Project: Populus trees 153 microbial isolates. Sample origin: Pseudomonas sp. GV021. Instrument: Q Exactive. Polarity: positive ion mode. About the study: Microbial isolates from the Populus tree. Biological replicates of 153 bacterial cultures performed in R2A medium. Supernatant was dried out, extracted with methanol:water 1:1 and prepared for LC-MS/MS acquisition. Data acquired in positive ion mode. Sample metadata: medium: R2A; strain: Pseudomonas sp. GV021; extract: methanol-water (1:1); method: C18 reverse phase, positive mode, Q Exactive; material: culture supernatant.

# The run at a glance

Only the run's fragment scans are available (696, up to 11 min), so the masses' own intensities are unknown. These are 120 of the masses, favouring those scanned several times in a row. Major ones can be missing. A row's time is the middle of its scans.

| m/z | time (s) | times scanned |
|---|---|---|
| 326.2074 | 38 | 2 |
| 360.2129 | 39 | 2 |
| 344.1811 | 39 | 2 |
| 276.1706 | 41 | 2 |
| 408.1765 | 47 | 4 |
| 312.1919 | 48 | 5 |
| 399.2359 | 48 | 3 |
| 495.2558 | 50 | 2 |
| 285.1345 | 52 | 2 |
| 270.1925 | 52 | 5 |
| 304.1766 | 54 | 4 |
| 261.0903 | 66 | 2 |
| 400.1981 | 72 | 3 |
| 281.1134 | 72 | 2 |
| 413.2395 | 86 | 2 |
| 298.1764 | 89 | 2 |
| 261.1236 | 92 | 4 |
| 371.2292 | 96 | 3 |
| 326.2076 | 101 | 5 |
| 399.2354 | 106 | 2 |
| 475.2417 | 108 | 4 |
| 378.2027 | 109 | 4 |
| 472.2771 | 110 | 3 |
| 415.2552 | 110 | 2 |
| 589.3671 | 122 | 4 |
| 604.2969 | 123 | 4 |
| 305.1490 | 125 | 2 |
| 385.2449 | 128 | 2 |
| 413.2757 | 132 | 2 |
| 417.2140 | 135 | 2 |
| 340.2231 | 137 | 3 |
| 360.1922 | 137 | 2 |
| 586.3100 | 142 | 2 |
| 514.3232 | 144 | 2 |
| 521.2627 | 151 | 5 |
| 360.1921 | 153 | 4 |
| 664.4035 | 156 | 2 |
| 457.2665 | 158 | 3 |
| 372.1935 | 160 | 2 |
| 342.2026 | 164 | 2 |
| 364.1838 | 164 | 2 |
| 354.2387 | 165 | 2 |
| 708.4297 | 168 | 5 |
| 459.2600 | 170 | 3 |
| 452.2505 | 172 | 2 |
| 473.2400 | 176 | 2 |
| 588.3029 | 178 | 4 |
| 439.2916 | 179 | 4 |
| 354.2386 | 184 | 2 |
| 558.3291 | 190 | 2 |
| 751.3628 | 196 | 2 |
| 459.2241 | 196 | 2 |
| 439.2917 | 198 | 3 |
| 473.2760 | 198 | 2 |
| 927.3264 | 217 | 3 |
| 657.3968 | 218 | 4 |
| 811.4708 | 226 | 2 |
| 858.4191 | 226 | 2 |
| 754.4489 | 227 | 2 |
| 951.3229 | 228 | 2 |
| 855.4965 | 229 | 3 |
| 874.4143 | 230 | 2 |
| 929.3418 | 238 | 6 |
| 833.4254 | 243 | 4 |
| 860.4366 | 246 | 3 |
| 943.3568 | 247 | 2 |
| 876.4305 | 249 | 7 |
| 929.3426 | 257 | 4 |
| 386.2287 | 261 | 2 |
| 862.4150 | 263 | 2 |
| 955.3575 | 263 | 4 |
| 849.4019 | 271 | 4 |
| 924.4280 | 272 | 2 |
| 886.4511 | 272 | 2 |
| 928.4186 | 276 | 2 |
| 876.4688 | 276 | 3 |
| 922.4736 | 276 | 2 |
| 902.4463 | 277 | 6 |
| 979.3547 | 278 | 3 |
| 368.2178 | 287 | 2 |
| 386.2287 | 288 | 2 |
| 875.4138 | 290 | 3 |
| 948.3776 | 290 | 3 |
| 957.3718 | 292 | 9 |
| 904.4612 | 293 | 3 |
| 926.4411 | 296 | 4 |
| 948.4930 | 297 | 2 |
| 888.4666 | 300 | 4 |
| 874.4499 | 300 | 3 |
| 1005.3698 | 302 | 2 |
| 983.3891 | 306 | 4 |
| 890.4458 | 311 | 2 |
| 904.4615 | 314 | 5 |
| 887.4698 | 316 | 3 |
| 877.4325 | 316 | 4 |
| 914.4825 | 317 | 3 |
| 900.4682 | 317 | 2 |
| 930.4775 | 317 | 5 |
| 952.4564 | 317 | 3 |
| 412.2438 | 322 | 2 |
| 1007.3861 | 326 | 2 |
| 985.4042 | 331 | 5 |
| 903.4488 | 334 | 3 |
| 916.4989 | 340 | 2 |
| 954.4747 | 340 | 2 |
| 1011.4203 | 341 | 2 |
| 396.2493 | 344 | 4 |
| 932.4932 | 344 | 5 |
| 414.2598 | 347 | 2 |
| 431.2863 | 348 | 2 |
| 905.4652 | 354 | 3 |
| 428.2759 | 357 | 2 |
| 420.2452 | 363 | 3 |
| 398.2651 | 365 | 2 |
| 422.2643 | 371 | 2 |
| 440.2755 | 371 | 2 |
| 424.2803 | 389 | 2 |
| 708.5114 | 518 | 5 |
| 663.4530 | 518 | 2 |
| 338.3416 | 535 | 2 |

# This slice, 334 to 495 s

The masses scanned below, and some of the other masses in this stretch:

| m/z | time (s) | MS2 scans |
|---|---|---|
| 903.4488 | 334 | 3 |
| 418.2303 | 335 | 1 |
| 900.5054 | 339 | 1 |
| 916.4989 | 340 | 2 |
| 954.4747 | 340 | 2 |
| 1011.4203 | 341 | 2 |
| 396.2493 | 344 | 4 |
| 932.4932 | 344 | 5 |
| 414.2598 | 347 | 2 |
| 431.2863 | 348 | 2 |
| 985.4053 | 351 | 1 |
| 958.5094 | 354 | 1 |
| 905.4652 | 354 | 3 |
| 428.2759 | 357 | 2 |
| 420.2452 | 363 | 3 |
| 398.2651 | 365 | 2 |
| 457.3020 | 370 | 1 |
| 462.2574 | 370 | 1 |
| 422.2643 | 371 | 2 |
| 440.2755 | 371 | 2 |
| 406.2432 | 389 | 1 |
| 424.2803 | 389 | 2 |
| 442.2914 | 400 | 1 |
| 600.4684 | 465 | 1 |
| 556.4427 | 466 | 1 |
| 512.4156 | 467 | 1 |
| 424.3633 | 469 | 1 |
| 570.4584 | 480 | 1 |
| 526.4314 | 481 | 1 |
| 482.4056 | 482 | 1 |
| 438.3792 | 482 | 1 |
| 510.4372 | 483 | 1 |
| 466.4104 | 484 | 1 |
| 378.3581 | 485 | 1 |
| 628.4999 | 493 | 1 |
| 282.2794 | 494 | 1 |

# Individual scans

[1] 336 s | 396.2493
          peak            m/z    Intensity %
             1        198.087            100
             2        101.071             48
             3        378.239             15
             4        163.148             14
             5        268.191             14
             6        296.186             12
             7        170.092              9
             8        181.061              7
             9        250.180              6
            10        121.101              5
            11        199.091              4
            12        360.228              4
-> The ion is C20H34N3O5+.
Annotated peaks: 378.239 C20H32N3O4+ loss of H2O | 360.228 C20H30N3O3+ loss of 2 H2O | 296.186 C16H26NO4+ | 268.191 C15H26NO3+ | 250.180 C15H24NO2+ | 198.087 C8H12N3O3+ | 181.061 C8H9N2O3+ | 170.092 C7H12N3O2+ | 163.148 C12H19+ | 121.101 C9H13+ | 101.071 C4H9N2O+

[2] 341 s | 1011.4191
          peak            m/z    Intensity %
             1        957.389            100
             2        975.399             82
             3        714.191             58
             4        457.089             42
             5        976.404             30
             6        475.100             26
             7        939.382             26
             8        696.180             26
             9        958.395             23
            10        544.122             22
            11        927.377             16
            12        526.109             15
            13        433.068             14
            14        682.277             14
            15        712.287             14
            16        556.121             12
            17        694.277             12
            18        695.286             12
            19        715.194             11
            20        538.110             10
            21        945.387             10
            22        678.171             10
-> Losses from the precursor: 2 H2O to 975.399, 3 H2O to 957.389. No confident formula. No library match.

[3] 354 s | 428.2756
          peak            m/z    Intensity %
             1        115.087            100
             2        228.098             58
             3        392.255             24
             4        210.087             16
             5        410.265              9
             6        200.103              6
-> Formula only (level 4): C21H37N3O6, [M+H]+.
Annotated peaks: 410.265 C21H36N3O5+ loss of H2O | 392.255 C21H34N3O4+ loss of 2 H2O | 228.098 C9H14N3O4+ | 210.087 C9H12N3O3+ | 200.103 C8H14N3O3+ | 115.087 C5H11N2O+

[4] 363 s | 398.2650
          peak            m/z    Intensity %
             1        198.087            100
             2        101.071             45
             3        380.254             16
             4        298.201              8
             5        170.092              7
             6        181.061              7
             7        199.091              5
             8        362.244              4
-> The ion is C20H36N3O5+. Class: Carboxylic acids and derivatives.
Annotated peaks: 380.254 C20H34N3O4+ loss of H2O | 362.244 C20H32N3O3+ loss of 2 H2O | 298.201 C16H28NO4+ | 198.087 C8H12N3O3+ | 181.061 C8H9N2O3+ | 170.092 C7H12N3O2+ | 101.071 C4H9N2O+

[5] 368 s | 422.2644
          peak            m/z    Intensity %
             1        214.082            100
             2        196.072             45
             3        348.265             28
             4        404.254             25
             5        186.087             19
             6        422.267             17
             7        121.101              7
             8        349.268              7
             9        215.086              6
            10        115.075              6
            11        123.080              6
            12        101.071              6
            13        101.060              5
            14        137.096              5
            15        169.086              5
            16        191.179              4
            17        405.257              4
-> The ion is C22H36N3O5+. Another ion of the same compound would help confirm this.
Annotated peaks: 422.267 precursor | 404.254 C22H34N3O4+ loss of H2O | 348.265 C20H34N3O2+ loss of C2H2O3 | 214.082 C8H12N3O4+ | 196.072 C8H10N3O3+ | 191.179 C14H23+ | 186.087 C7H12N3O3+ | 169.086 C9H13O3+ | 137.096 C9H13O+ | 123.080 C8H11O+ | 121.101 C9H13+ | 115.075 C6H11O2+ | 101.071 C4H9N2O+ | 101.060 C5H9O2+

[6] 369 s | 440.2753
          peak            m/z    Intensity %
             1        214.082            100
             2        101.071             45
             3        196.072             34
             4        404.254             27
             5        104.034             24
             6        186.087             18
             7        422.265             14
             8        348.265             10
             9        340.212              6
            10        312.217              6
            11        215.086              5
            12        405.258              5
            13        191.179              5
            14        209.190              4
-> The ion is C22H38N3O6+.
Annotated peaks: 422.265 C22H36N3O5+ loss of H2O | 404.254 C22H34N3O4+ loss of 2 H2O | 348.265 C20H34N3O2+ loss of C2H4O4 | 340.212 C18H30NO5+ | 312.217 C17H30NO4+ | 214.082 C8H12N3O4+ | 209.190 C14H25O+ | 196.072 C8H10N3O3+ | 191.179 C14H23+ | 186.087 C7H12N3O3+ | 104.034 C3H6NO3+ | 101.071 C4H9N2O+

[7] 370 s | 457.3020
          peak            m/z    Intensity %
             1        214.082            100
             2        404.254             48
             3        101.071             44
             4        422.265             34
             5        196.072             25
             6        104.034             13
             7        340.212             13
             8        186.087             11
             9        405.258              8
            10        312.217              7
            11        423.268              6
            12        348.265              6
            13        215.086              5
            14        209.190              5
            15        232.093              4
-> Ion C22H41N4O6+, likely [M+NH4]+ of C22H37N3O6; structure open.
Annotated peaks: 422.265 C22H36N3O5+ loss of H2O + NH3 | 404.254 C22H34N3O4+ loss of 2 H2O + NH3 | 348.265 C20H34N3O2+ | 340.212 C18H30NO5+ | 312.217 C17H30NO4+ | 232.093 C8H14N3O5+ | 214.082 C8H12N3O4+ | 209.190 C14H25O+ | 196.072 C8H10N3O3+ | 186.087 C7H12N3O3+ | 104.034 C3H6NO3+ | 101.071 C4H9N2O+

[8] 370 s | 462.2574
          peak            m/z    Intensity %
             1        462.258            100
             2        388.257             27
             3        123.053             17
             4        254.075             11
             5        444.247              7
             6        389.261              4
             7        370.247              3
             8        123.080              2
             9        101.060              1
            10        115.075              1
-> Comes out with scan 7, and the two masses fit one molecule, C22H37N3O6, as [M+NH4]+ there and [M+Na]+ here. That would make the ion C22H37N3NaO6+.
Annotated peaks: 462.258 precursor | 444.247 C22H35N3NaO5+ loss of H2O | 388.257 C20H35N3NaO3+ loss of C2H2O3 | 370.247 C20H33N3NaO2+ loss of C2H4O4 | 254.075 C8H13N3NaO5+ | 123.080 C8H11O+ | 123.053 C4H8N2NaO+ | 115.075 C6H11O2+ | 101.060 C5H9O2+

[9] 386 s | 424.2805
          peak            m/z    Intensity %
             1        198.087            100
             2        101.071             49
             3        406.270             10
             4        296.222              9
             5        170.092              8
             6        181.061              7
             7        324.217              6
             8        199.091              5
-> The ion is C22H38N3O5+.
Annotated peaks: 406.270 C22H36N3O4+ loss of H2O | 324.217 C18H30NO4+ | 296.222 C17H30NO3+ | 198.087 C8H12N3O3+ | 181.061 C8H9N2O3+ | 170.092 C7H12N3O2+ | 101.071 C4H9N2O+

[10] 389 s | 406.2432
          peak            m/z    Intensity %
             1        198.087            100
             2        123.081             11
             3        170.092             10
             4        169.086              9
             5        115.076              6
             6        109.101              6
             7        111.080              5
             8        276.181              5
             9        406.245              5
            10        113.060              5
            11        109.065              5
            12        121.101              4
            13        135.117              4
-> By mass alone: 170.092 C7H12N3O2+, 123.081 C8H11O+, 115.076 C6H11O2+, 113.060 C6H9O2+, 111.080 C7H11O+, 109.101 C8H13+. No confident formula. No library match.

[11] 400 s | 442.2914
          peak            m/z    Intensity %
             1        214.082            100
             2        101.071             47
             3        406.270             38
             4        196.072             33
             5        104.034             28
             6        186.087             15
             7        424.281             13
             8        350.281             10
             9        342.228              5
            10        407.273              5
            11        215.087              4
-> Ion C22H40N3O6+, likely [M+H]+ of C22H39N3O6; structure open.
Possible structures for C22H39N3O6 [M+H]+ (probability): CCCCCCCCCCCCCC(=O)NC(C(=O)NC1CCNC1=O)C(O)C(=O)O (in silico), p=0.14 | other, p=0.86
Annotated peaks: 424.281 C22H38N3O5+ loss of H2O | 406.270 C22H36N3O4+ loss of 2 H2O | 350.281 C20H36N3O2+ loss of C2H4O4 | 342.228 C18H32NO5+ | 214.082 C8H12N3O4+ | 196.072 C8H10N3O3+ | 186.087 C7H12N3O3+ | 104.034 C3H6NO3+ | 101.071 C4H9N2O+

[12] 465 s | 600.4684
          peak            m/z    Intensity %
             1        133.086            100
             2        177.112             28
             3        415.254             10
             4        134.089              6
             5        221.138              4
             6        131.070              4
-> Likely Polidocanol, CCCCCCCCCCCCOCCOCCOCCOCCOCCOCCOCCOCCOCCO or a close isomer (C30H62O10, [M+NH4]+). Class: Organooxygen compounds.
Annotated peaks: 415.254 C18H39O10+ | 221.138 C10H21O5+ | 177.112 C8H17O4+ | 133.086 C6H13O3+ | 131.070 C6H11O3+

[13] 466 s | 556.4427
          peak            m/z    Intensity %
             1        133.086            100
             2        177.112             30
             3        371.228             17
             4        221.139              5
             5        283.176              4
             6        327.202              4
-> [M+NH4]+ of C28H58O9; a weak lead is Octaethylene glycol monododecyl ether, CCCCCCCCCCCCOCCOCCOCCOCCOCCOCCOCCOCCO or something close to it.
Annotated peaks: 371.228 C16H35O9+ | 327.202 C14H31O8+ | 283.176 C12H27O7+ | 221.139 C10H21O5+ | 177.112 C8H17O4+ | 133.086 C6H13O3+

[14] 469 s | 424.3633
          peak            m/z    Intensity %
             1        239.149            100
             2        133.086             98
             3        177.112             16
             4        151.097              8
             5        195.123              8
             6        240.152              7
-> Likely Laureth-5, CCCCCCCCCCCCOCCOCCOCCOCCOCCO or a close isomer (C22H46O6, [M+NH4]+).
Possible structures for C22H46O6 [M+NH4]+ (probability): Laureth-5, CCCCCCCCCCCCOCCOCCOCCOCCOCCO, p=0.44 | CCCCCCCCCCC(C)OCCOCCOCCOCCOCCO, p=0.17 | CCCCCCCCCC(CC)OCCOCCOCCOCCOCCO, p=0.04 | CCCCCCCC(CCCC)OCCOCCOCCOCCOCCO, p=0.03 | other, p=0.32
Annotated peaks: 239.149 C10H23O6+ | 195.123 C8H19O5+ | 151.097 C6H15O4+

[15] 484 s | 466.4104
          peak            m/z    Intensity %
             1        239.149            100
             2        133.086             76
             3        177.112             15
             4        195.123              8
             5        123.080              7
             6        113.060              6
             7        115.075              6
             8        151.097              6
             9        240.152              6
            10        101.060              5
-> Tentative composition C25H56NO6+.
Possible structures for C25H52O6 [M+NH4]+ (probability): CCCCCCCCCCCCCCCOCCOCCOCCOCCOCCO, p=0.22 | CCCCCCCCCCCCCC(C)OCCOCCOCCOCCOCCO (in silico), p=0.03 | other, p=0.75
Annotated peaks: 239.149 C10H23O6+ | 195.123 C8H19O5+ | 151.097 C6H15O4+ | 123.080 C8H11O+ | 115.075 C6H11O2+ | 113.060 C6H9O2+ | 101.060 C5H9O2+

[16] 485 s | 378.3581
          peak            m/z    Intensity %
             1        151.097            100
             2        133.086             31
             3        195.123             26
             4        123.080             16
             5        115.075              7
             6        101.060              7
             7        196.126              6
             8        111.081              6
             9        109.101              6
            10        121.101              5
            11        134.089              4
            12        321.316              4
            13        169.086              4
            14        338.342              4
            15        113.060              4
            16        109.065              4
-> [M+NH4]+ of C21H44O4; a weak lead is 2-[2-(2-pentadecoxyethoxy)ethoxy]ethanol, CCCCCCCCCCCCCCCOCCOCCOCCO or something close to it.
Annotated peaks: 151.097 C6H15O4+ | 123.080 C8H11O+ | 121.101 C9H13+ | 115.075 C6H11O2+ | 113.060 C6H9O2+ | 111.081 C7H11O+ | 109.101 C8H13+ | 109.065 C7H9O+ | 101.060 C5H9O2+

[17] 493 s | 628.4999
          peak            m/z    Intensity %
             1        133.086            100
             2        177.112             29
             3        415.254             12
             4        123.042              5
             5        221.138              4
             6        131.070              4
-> [M+NH4]+ of C32H66O10; a weak lead is CCCCCCCCCCCCCCOCCOCCOCCOCCOCCOCCOCCOCCOCCO or something close to it. Class: Organooxygen compounds.
Annotated peaks: 415.254 C18H39O10+ | 221.138 C10H21O5+ | 177.112 C8H17O4+ | 133.086 C6H13O3+ | 131.070 C6H11O3+

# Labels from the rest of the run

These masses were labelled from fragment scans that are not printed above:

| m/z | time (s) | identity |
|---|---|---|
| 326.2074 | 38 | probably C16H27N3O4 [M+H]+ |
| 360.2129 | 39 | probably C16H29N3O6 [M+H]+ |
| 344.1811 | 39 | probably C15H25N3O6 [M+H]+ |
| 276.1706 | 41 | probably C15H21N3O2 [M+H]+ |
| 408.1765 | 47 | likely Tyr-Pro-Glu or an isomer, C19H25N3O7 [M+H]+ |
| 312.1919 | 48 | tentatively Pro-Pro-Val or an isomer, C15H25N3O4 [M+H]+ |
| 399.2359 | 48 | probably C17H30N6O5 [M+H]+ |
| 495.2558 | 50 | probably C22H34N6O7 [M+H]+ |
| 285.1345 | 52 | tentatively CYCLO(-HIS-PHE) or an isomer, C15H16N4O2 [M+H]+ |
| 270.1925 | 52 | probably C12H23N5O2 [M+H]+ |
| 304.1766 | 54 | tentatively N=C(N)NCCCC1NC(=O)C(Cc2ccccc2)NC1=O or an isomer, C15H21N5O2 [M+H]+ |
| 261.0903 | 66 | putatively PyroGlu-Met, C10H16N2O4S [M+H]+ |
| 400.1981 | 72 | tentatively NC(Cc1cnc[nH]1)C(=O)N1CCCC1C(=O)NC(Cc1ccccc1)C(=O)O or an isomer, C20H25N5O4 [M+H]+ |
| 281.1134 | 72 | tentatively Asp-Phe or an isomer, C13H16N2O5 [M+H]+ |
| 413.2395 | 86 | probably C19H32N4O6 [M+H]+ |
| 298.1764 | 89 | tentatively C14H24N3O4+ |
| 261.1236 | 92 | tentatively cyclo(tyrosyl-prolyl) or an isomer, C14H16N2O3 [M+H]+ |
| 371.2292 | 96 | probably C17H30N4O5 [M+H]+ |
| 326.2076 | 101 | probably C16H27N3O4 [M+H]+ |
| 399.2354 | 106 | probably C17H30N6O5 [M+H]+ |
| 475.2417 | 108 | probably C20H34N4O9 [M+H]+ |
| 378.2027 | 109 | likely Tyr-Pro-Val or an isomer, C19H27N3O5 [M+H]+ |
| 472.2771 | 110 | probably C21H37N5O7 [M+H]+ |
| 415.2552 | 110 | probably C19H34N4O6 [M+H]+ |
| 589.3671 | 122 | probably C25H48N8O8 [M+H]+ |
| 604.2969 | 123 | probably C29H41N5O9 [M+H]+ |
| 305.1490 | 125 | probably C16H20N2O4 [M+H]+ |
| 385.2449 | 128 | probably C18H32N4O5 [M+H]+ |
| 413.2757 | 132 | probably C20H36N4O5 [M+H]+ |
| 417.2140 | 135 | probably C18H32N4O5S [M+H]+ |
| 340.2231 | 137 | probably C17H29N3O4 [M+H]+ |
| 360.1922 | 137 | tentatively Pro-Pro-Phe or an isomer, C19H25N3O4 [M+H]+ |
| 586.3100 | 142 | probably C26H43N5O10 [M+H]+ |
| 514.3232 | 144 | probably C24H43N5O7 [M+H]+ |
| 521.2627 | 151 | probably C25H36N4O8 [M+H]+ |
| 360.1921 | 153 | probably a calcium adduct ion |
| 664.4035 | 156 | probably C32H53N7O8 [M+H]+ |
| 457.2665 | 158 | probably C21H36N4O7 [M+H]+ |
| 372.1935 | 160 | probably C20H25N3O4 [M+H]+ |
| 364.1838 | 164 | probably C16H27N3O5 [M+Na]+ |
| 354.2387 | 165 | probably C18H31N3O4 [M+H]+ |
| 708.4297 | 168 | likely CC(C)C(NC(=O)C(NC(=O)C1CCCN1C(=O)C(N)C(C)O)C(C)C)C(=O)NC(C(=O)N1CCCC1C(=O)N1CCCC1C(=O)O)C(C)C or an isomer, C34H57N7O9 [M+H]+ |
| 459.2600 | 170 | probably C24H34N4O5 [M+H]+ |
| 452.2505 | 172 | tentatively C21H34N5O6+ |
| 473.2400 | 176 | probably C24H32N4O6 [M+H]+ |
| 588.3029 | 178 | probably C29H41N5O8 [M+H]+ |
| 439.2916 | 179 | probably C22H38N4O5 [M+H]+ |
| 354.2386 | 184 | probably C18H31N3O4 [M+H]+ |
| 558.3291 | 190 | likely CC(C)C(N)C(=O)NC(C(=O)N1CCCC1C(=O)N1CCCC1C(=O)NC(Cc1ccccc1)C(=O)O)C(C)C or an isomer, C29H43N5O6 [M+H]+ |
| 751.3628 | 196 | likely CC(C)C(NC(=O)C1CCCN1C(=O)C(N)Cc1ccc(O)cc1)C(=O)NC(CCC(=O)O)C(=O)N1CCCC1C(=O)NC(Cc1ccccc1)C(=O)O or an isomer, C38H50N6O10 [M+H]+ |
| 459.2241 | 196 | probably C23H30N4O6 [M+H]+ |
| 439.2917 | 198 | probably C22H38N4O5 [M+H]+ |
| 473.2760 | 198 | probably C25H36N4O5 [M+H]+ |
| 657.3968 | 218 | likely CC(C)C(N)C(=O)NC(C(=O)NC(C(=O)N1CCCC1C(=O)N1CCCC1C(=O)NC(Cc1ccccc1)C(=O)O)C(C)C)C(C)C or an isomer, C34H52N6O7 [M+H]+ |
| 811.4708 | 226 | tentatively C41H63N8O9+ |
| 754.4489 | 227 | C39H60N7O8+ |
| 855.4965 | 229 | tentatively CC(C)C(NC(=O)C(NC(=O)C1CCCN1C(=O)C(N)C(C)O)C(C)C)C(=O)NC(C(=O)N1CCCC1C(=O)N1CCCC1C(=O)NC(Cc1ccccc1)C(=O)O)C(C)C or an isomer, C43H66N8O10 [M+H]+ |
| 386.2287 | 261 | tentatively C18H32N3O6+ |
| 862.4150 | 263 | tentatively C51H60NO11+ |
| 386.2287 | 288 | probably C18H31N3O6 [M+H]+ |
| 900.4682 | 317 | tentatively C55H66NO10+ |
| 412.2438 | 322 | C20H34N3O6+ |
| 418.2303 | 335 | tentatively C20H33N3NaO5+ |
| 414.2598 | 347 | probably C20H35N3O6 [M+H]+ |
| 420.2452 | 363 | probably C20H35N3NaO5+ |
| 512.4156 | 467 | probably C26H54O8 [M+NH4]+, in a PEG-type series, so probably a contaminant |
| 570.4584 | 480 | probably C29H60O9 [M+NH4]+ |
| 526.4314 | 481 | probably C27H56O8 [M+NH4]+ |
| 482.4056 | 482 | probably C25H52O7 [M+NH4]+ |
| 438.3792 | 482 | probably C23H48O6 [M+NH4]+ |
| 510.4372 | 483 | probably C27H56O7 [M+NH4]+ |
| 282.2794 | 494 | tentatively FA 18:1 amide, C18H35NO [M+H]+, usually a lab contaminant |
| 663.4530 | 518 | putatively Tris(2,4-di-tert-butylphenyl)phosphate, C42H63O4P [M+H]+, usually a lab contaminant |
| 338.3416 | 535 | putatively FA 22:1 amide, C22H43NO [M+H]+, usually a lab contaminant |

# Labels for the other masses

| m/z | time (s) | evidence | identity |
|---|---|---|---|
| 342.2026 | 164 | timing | probably [M+H]+ of the molecule that gives 364.1838 (C16H27N3O5) |
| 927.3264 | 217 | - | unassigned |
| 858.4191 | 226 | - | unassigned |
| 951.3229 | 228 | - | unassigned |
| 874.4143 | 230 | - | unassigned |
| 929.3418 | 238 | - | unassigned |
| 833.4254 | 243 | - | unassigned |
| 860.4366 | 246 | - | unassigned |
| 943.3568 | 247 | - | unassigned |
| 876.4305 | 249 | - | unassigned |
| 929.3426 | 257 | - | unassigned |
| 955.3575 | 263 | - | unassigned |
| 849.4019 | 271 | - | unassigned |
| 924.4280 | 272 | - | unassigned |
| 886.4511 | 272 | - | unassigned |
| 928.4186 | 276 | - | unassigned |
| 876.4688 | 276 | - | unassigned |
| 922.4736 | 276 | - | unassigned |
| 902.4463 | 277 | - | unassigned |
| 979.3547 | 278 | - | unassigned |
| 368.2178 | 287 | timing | probably [M+H-H2O]+ of the molecule that gives 386.2287 (C18H31N3O6) |
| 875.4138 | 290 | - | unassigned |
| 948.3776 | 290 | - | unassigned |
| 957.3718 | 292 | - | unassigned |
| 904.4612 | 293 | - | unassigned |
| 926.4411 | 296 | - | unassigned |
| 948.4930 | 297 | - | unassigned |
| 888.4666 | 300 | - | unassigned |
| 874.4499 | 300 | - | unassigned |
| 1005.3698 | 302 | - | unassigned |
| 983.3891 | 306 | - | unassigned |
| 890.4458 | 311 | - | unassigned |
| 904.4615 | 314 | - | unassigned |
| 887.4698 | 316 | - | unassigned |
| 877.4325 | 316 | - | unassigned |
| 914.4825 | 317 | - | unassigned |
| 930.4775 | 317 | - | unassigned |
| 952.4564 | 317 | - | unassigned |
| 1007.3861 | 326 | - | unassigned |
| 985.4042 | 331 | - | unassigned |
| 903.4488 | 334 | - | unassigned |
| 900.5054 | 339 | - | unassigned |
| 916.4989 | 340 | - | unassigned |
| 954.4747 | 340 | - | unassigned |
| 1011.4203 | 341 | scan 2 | unassigned |
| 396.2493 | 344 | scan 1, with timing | probably [M+H-H2O]+ of the molecule that gives 414.2598 (C20H35N3O6) |
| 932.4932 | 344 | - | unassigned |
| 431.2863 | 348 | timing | probably [M+NH4]+ of the molecule that gives 414.2598 (C20H35N3O6) |
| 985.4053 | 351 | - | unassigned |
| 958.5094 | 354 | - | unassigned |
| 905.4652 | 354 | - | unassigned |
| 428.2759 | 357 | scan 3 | probably C21H37N3O6 [M+H]+ |
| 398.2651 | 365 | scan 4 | C20H36N3O5+ |
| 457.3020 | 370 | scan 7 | probably C22H37N3O6 [M+NH4]+ |
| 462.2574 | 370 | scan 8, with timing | probably [M+Na]+ of the molecule that gives 457.3020 (C22H37N3O6) |
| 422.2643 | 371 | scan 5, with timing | probably [M+H-H2O]+ of the molecule that gives 457.3020 (C22H37N3O6) |
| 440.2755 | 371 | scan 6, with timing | probably [M+H]+ of the molecule that gives 457.3020 (C22H37N3O6) |
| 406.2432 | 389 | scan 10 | unassigned |
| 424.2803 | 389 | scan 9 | C22H38N3O5+ |
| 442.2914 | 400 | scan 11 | probably C22H39N3O6 [M+H]+ |
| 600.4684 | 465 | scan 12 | likely Polidocanol or an isomer, C30H62O10 [M+NH4]+, usually a lab contaminant |
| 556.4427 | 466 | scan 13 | tentatively Octaethylene glycol monododecyl ether or an isomer, C28H58O9 [M+NH4]+, usually a lab contaminant |
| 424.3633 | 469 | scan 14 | likely Laureth-5 or an isomer, C22H46O6 [M+NH4]+, usually a lab contaminant |
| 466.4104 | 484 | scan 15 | tentatively C25H56NO6+ |
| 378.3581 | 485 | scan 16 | tentatively 2-[2-(2-pentadecoxyethoxy)ethoxy]ethanol or an isomer, C21H44O4 [M+NH4]+, usually a lab contaminant |
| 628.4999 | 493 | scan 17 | tentatively CCCCCCCCCCCCCCOCCOCCOCCOCCOCCOCCOCCOCCOCCO or an isomer, C32H66O10 [M+NH4]+, usually a lab contaminant |
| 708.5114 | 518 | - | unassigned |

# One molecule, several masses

- At 164 s, 2 masses probably come from one molecule, C16H27N3O5: 364.1838 [M+Na]+ and 342.2026 [M+H]+.
- At 288 s, 2 masses probably come from one molecule, C18H31N3O6: 386.2287 [M+H]+ and 368.2178 [M+H-H2O]+.
- At 347 s, 3 masses probably come from one molecule, C20H35N3O6: 414.2598 [M+H]+, 431.2863 [M+NH4]+ and 396.2493 [M+H-H2O]+.
- At 370 s, 4 masses probably come from one molecule, C22H37N3O6: 457.3020 [M+NH4]+, 440.2755 [M+H]+, 462.2574 [M+Na]+ and 422.2643 [M+H-H2O]+.